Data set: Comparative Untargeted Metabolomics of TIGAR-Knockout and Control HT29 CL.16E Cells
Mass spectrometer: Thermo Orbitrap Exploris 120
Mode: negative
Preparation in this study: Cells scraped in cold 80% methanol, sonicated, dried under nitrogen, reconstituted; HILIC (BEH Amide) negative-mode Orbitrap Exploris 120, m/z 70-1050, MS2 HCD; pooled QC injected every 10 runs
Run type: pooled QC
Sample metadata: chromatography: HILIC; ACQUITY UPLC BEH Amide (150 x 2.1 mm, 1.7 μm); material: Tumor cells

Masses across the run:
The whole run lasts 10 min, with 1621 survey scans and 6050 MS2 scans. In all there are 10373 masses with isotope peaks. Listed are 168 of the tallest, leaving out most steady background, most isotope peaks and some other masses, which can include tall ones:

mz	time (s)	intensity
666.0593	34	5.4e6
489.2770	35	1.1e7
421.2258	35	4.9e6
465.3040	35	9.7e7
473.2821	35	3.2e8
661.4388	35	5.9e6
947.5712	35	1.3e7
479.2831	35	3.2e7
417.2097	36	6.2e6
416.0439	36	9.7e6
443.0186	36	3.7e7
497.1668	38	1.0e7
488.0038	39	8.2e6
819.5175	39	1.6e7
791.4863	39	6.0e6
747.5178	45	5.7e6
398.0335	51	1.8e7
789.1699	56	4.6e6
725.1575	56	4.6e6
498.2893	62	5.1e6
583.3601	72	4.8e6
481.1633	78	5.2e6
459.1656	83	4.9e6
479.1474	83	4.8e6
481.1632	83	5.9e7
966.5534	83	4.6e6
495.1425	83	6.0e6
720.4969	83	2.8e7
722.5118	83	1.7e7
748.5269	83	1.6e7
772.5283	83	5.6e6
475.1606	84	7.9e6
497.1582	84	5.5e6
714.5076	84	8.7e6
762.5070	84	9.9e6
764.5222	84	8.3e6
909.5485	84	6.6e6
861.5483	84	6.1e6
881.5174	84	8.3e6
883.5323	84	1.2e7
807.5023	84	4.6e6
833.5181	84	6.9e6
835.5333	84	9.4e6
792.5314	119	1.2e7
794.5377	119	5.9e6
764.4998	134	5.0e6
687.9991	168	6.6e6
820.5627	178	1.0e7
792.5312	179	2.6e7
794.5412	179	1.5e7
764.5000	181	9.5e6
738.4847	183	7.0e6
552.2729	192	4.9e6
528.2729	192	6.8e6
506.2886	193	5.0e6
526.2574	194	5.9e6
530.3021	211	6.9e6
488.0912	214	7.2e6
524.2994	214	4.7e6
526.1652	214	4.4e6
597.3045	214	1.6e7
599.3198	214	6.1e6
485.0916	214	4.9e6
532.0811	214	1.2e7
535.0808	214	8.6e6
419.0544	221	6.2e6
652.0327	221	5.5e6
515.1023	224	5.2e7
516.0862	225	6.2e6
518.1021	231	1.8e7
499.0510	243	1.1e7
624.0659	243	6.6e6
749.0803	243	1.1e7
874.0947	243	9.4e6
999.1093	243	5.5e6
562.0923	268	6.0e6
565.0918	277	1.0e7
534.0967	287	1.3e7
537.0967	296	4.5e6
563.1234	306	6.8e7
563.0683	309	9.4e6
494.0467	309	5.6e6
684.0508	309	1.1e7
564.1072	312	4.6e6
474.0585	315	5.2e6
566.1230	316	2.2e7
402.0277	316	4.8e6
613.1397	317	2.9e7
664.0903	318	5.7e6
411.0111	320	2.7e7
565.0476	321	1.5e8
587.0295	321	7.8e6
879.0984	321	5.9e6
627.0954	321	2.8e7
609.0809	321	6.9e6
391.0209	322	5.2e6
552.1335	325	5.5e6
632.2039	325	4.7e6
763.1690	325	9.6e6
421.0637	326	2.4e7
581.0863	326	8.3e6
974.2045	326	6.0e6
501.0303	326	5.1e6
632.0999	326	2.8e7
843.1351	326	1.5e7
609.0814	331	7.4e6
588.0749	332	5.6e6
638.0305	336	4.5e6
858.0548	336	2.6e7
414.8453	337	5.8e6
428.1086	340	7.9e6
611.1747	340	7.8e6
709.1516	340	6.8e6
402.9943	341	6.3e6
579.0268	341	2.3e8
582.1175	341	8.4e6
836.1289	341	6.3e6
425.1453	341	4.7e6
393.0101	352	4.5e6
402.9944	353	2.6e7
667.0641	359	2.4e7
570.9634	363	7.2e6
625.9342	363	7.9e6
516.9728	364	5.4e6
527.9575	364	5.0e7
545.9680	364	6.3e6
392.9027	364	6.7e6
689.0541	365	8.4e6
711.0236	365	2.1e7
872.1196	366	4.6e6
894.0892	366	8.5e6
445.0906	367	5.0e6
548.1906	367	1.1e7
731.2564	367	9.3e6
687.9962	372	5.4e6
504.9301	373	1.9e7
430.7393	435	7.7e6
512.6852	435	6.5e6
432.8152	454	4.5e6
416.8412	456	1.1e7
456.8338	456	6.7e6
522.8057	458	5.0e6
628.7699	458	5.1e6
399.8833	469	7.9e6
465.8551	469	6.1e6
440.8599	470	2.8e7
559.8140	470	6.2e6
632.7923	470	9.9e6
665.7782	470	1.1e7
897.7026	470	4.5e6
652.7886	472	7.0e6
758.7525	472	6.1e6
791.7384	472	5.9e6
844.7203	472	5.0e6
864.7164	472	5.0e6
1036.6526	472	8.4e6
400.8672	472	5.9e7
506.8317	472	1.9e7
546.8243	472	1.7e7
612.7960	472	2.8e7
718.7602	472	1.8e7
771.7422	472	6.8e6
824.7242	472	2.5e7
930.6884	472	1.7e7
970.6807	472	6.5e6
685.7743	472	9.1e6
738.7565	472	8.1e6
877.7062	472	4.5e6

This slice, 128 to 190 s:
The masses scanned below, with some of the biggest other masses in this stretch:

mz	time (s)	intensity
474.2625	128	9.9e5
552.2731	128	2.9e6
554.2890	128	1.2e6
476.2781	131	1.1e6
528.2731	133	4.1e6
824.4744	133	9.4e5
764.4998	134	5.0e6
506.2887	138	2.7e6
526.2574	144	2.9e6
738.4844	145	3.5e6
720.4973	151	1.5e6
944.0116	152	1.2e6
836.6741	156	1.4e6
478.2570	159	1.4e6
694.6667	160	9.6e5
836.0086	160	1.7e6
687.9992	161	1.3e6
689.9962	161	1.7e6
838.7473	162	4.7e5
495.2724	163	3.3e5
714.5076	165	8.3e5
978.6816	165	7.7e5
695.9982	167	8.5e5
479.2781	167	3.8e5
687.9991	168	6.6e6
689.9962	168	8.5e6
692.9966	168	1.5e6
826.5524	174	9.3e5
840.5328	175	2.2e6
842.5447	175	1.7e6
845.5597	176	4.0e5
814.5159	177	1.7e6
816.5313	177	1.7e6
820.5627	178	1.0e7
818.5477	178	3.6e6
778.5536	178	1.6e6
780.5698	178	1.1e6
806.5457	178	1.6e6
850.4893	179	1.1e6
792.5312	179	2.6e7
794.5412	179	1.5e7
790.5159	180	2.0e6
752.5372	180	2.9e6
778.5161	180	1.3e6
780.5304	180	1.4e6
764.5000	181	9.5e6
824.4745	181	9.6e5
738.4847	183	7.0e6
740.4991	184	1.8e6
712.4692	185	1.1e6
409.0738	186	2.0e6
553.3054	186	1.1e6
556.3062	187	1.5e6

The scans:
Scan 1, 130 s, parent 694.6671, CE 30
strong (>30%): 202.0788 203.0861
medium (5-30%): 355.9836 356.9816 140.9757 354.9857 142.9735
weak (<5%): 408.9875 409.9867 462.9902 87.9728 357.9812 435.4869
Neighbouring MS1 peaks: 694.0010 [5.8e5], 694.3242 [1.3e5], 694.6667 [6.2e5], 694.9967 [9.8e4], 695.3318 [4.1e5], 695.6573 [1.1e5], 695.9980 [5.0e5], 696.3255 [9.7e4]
Likely inorganic or metal-containing ion. The spectrum may be mixed.

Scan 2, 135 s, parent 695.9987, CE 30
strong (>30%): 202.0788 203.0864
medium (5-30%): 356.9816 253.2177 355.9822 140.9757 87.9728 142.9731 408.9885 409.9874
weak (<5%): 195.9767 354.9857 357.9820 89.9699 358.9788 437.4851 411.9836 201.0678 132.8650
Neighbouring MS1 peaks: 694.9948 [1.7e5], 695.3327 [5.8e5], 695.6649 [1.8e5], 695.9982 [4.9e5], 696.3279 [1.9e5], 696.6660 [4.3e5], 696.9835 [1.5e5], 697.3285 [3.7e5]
Likely inorganic or metal-containing ion. The spectrum may be mixed.

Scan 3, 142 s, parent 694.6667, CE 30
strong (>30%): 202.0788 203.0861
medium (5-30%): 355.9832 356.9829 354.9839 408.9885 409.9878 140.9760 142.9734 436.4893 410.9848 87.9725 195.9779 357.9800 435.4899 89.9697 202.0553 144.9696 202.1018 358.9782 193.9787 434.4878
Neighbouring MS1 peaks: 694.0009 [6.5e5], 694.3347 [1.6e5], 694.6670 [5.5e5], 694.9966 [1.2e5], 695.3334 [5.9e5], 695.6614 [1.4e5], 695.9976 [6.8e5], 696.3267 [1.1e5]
Likely inorganic or metal-containing ion. The spectrum may be mixed.

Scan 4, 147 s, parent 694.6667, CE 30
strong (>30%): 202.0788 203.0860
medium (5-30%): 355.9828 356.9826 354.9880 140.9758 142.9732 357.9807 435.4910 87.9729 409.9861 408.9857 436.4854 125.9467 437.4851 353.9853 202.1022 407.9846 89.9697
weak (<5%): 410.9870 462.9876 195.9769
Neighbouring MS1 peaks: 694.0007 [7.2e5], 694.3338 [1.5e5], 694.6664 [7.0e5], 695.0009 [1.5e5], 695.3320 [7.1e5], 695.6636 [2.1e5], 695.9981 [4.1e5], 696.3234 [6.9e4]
Likely inorganic or metal-containing ion. The spectrum may be mixed.

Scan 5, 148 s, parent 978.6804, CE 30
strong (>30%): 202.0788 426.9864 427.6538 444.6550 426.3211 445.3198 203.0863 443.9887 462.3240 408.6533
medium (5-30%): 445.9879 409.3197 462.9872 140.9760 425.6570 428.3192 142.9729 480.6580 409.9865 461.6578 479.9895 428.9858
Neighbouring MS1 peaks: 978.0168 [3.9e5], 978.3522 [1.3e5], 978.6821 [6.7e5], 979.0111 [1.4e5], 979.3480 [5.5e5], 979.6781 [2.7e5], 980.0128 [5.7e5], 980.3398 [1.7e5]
Best ion formula, uncertain: C55H97NO11P-. The spectrum may be mixed.

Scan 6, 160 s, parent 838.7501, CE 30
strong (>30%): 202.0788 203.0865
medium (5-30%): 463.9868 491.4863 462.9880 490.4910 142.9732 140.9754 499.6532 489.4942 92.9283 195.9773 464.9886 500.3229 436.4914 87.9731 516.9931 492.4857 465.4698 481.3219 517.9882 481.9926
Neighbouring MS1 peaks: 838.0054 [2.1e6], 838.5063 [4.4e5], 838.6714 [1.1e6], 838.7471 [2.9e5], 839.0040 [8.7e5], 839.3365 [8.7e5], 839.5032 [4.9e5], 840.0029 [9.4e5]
Best ion formula, uncertain: C51H100NO7-. The spectrum may be mixed.

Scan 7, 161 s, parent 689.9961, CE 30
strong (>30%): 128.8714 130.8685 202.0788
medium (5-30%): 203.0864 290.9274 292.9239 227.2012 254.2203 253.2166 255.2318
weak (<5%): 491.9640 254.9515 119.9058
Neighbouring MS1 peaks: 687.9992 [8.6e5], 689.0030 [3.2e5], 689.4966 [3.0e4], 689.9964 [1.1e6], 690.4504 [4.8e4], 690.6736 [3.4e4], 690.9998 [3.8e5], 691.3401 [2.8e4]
Likely inorganic or metal-containing ion.

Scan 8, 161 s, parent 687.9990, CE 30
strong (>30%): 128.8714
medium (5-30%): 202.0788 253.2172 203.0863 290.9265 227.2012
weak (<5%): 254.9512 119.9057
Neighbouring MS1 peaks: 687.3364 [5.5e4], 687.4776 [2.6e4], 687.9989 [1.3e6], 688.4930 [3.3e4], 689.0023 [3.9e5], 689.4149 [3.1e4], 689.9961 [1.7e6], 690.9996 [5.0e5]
Likely inorganic or metal-containing ion.

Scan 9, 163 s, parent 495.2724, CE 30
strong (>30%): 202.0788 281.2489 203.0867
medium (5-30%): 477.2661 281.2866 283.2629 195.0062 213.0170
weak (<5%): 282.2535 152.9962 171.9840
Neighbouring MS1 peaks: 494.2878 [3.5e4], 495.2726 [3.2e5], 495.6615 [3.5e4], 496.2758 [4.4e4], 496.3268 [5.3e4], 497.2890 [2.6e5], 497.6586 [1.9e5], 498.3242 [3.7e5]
Formula candidates: C23H44O9P-, score 0.88. The first would be C23H45O9P as [M-H]-. Under C23H44O9P-: fragments: 281.2489 C18H33O2-, 213.0170 C5H10O7P-, 195.0062 C5H8O6P-, 152.9962 C3H6O5P-. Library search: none.

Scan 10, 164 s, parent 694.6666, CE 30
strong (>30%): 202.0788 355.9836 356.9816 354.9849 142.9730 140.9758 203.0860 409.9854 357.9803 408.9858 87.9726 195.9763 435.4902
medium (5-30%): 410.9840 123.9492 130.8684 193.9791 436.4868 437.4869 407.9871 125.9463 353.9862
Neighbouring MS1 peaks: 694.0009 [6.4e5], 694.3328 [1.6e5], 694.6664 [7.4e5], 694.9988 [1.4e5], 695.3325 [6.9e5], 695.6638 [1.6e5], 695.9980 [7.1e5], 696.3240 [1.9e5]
Likely inorganic or metal-containing ion. The spectrum may be mixed.

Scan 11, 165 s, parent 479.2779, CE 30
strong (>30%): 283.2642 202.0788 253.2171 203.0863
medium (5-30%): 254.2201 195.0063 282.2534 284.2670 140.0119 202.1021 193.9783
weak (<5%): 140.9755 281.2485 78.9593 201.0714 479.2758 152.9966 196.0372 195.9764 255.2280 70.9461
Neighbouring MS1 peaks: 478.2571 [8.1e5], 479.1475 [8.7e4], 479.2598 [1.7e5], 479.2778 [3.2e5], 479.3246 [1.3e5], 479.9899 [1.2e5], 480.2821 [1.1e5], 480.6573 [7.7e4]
Tentatively the lipid PA 20:0 (C23H45O8P, [M-H]-). The spectrum may be mixed.
Fragment ions: m/z 479.2758 precursor; m/z 283.2642 C18H35O2-; m/z 281.2485 C18H33O2-; m/z 253.2171 C16H29O2-; m/z 195.0063 C5H8O6P-; m/z 78.9593 O3P-

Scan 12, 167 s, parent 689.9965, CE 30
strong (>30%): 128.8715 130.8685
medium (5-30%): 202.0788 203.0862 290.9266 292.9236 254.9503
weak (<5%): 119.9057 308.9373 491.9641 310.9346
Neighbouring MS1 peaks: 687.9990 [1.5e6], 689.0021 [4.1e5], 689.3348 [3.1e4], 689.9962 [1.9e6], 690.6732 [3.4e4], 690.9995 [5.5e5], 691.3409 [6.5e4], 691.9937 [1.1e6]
Likely inorganic or metal-containing ion.

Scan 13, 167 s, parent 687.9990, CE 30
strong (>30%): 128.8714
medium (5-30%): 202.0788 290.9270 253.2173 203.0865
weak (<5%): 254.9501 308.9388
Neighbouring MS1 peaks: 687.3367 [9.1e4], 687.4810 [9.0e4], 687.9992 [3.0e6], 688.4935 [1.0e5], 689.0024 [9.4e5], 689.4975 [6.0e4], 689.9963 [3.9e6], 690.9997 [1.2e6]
Likely inorganic or metal-containing ion.

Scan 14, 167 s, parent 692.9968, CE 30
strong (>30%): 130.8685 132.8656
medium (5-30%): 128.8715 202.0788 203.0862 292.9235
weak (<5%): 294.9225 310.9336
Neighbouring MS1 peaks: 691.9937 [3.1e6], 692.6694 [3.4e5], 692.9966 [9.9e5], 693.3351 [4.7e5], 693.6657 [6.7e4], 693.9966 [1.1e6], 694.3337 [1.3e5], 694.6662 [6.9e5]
Likely inorganic or metal-containing ion.

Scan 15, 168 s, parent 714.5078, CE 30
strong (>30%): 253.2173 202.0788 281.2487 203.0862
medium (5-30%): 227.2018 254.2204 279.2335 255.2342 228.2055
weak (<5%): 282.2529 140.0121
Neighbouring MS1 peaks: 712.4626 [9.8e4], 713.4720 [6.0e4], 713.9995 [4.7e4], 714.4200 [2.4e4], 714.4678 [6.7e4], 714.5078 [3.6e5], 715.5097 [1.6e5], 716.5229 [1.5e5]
Fragments are those of a phosphatidylethanolamine. Mass fits PE 16:1_18:1, C39H74NO8P, as [M-H]-.
Fragment ions: m/z 281.2487 C18H33O2-; m/z 279.2335 C18H31O2-; m/z 253.2173 C16H29O2-; m/z 227.2018 C14H27O2-

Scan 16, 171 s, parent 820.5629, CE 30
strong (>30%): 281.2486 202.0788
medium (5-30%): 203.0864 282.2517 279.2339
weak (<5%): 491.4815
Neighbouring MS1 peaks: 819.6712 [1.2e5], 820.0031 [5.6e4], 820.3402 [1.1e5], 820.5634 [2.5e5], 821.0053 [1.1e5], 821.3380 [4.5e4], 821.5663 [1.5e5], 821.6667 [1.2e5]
Best ion formula, uncertain: C44H84ClNO8P-. The spectrum may be mixed.
Fragment ions: m/z 281.2486 C18H33O2-; m/z 279.2339 C18H31O2-

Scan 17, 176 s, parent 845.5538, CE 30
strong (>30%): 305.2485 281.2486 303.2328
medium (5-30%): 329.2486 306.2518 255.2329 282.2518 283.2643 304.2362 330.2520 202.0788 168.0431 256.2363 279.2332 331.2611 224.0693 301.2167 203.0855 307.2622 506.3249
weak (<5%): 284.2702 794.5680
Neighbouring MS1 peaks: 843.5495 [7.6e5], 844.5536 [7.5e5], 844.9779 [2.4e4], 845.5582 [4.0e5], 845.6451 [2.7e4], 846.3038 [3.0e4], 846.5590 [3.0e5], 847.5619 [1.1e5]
Best ion formula, uncertain: C45H82O12P-.
Fragment ions: m/z 329.2486 C22H33O2-; m/z 305.2485 C20H33O2-; m/z 303.2328 C20H31O2-; m/z 301.2167 C20H29O2-; m/z 283.2643 C18H35O2-; m/z 281.2486 C18H33O2-; m/z 279.2332 C18H31O2-; m/z 255.2329 C16H31O2-

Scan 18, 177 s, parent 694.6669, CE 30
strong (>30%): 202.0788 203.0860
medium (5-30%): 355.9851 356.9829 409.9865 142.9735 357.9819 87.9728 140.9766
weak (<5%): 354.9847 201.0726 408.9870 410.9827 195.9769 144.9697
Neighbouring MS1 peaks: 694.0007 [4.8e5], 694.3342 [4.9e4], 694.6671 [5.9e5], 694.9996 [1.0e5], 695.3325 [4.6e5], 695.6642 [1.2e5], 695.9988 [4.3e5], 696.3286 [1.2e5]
Likely inorganic or metal-containing ion. The spectrum may be mixed.

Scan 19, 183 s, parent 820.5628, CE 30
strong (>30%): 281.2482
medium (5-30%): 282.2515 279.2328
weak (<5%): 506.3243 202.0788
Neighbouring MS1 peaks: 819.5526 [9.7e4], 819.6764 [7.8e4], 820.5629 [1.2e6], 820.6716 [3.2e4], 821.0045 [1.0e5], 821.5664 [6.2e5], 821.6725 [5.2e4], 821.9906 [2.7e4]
Best ion formula, uncertain: C44H84ClNO8P-.
Fragment ions: m/z 281.2482 C18H33O2-; m/z 279.2328 C18H31O2-

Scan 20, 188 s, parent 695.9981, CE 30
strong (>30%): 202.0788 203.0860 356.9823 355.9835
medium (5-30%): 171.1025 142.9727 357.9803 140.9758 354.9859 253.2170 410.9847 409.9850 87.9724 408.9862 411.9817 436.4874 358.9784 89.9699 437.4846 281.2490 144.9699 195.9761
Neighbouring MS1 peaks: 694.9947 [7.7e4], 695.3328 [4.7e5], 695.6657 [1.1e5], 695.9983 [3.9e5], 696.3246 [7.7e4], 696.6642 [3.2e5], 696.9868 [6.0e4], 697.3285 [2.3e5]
Likely inorganic or metal-containing ion. The spectrum may be mixed.

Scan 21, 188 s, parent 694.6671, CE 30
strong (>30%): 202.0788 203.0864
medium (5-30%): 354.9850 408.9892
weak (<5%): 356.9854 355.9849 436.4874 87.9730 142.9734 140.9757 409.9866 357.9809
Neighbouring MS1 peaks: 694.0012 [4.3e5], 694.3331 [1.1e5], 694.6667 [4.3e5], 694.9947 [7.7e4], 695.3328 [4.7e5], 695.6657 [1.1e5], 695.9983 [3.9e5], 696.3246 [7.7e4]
Likely inorganic or metal-containing ion. The spectrum may be mixed.

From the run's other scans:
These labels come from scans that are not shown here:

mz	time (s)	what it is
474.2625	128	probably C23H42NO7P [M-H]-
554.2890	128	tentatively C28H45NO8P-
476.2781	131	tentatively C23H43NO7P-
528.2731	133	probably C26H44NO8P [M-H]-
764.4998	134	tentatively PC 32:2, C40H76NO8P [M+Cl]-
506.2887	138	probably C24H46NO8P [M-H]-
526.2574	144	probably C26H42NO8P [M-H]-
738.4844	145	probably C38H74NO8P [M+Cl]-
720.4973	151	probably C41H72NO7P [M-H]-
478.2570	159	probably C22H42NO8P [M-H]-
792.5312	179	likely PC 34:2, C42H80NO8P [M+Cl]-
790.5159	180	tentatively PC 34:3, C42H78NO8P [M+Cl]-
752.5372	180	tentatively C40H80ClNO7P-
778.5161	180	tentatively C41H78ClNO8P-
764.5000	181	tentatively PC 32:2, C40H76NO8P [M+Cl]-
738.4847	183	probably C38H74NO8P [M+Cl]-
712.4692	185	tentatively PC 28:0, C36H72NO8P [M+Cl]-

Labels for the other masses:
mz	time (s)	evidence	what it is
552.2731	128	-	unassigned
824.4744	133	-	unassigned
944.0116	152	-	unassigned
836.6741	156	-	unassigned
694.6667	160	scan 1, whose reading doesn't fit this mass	unassigned
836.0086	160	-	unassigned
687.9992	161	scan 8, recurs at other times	probably an inorganic or metal-containing ion (perhaps background, or a peak's tail)
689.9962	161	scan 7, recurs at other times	probably an inorganic or metal-containing ion (perhaps background, or a peak's tail)
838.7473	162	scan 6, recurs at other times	tentatively C51H100NO7- (the spectrum may be mixed) (perhaps background, or a peak's tail)
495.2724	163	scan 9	unassigned
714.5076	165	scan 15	PE 16:1_18:1, C39H74NO8P [M-H]-
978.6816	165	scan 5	tentatively C55H97NO11P- (the spectrum may be mixed)
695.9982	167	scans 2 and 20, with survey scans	probably an isotope peak of 693.9970
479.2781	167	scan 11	tentatively PA 20:0, C23H45O8P [M-H]- (the spectrum may be mixed)
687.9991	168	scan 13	probably an inorganic or metal-containing ion
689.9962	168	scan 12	probably an inorganic or metal-containing ion
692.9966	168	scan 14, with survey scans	probably an isotope peak of 689.9962
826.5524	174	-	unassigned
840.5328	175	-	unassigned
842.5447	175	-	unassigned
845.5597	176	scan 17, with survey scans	probably an isotope peak of 844.5541, and not the ion that its scan alone suggests
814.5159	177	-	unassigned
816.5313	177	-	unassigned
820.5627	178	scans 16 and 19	tentatively C44H84ClNO8P- (the spectrum may be mixed)
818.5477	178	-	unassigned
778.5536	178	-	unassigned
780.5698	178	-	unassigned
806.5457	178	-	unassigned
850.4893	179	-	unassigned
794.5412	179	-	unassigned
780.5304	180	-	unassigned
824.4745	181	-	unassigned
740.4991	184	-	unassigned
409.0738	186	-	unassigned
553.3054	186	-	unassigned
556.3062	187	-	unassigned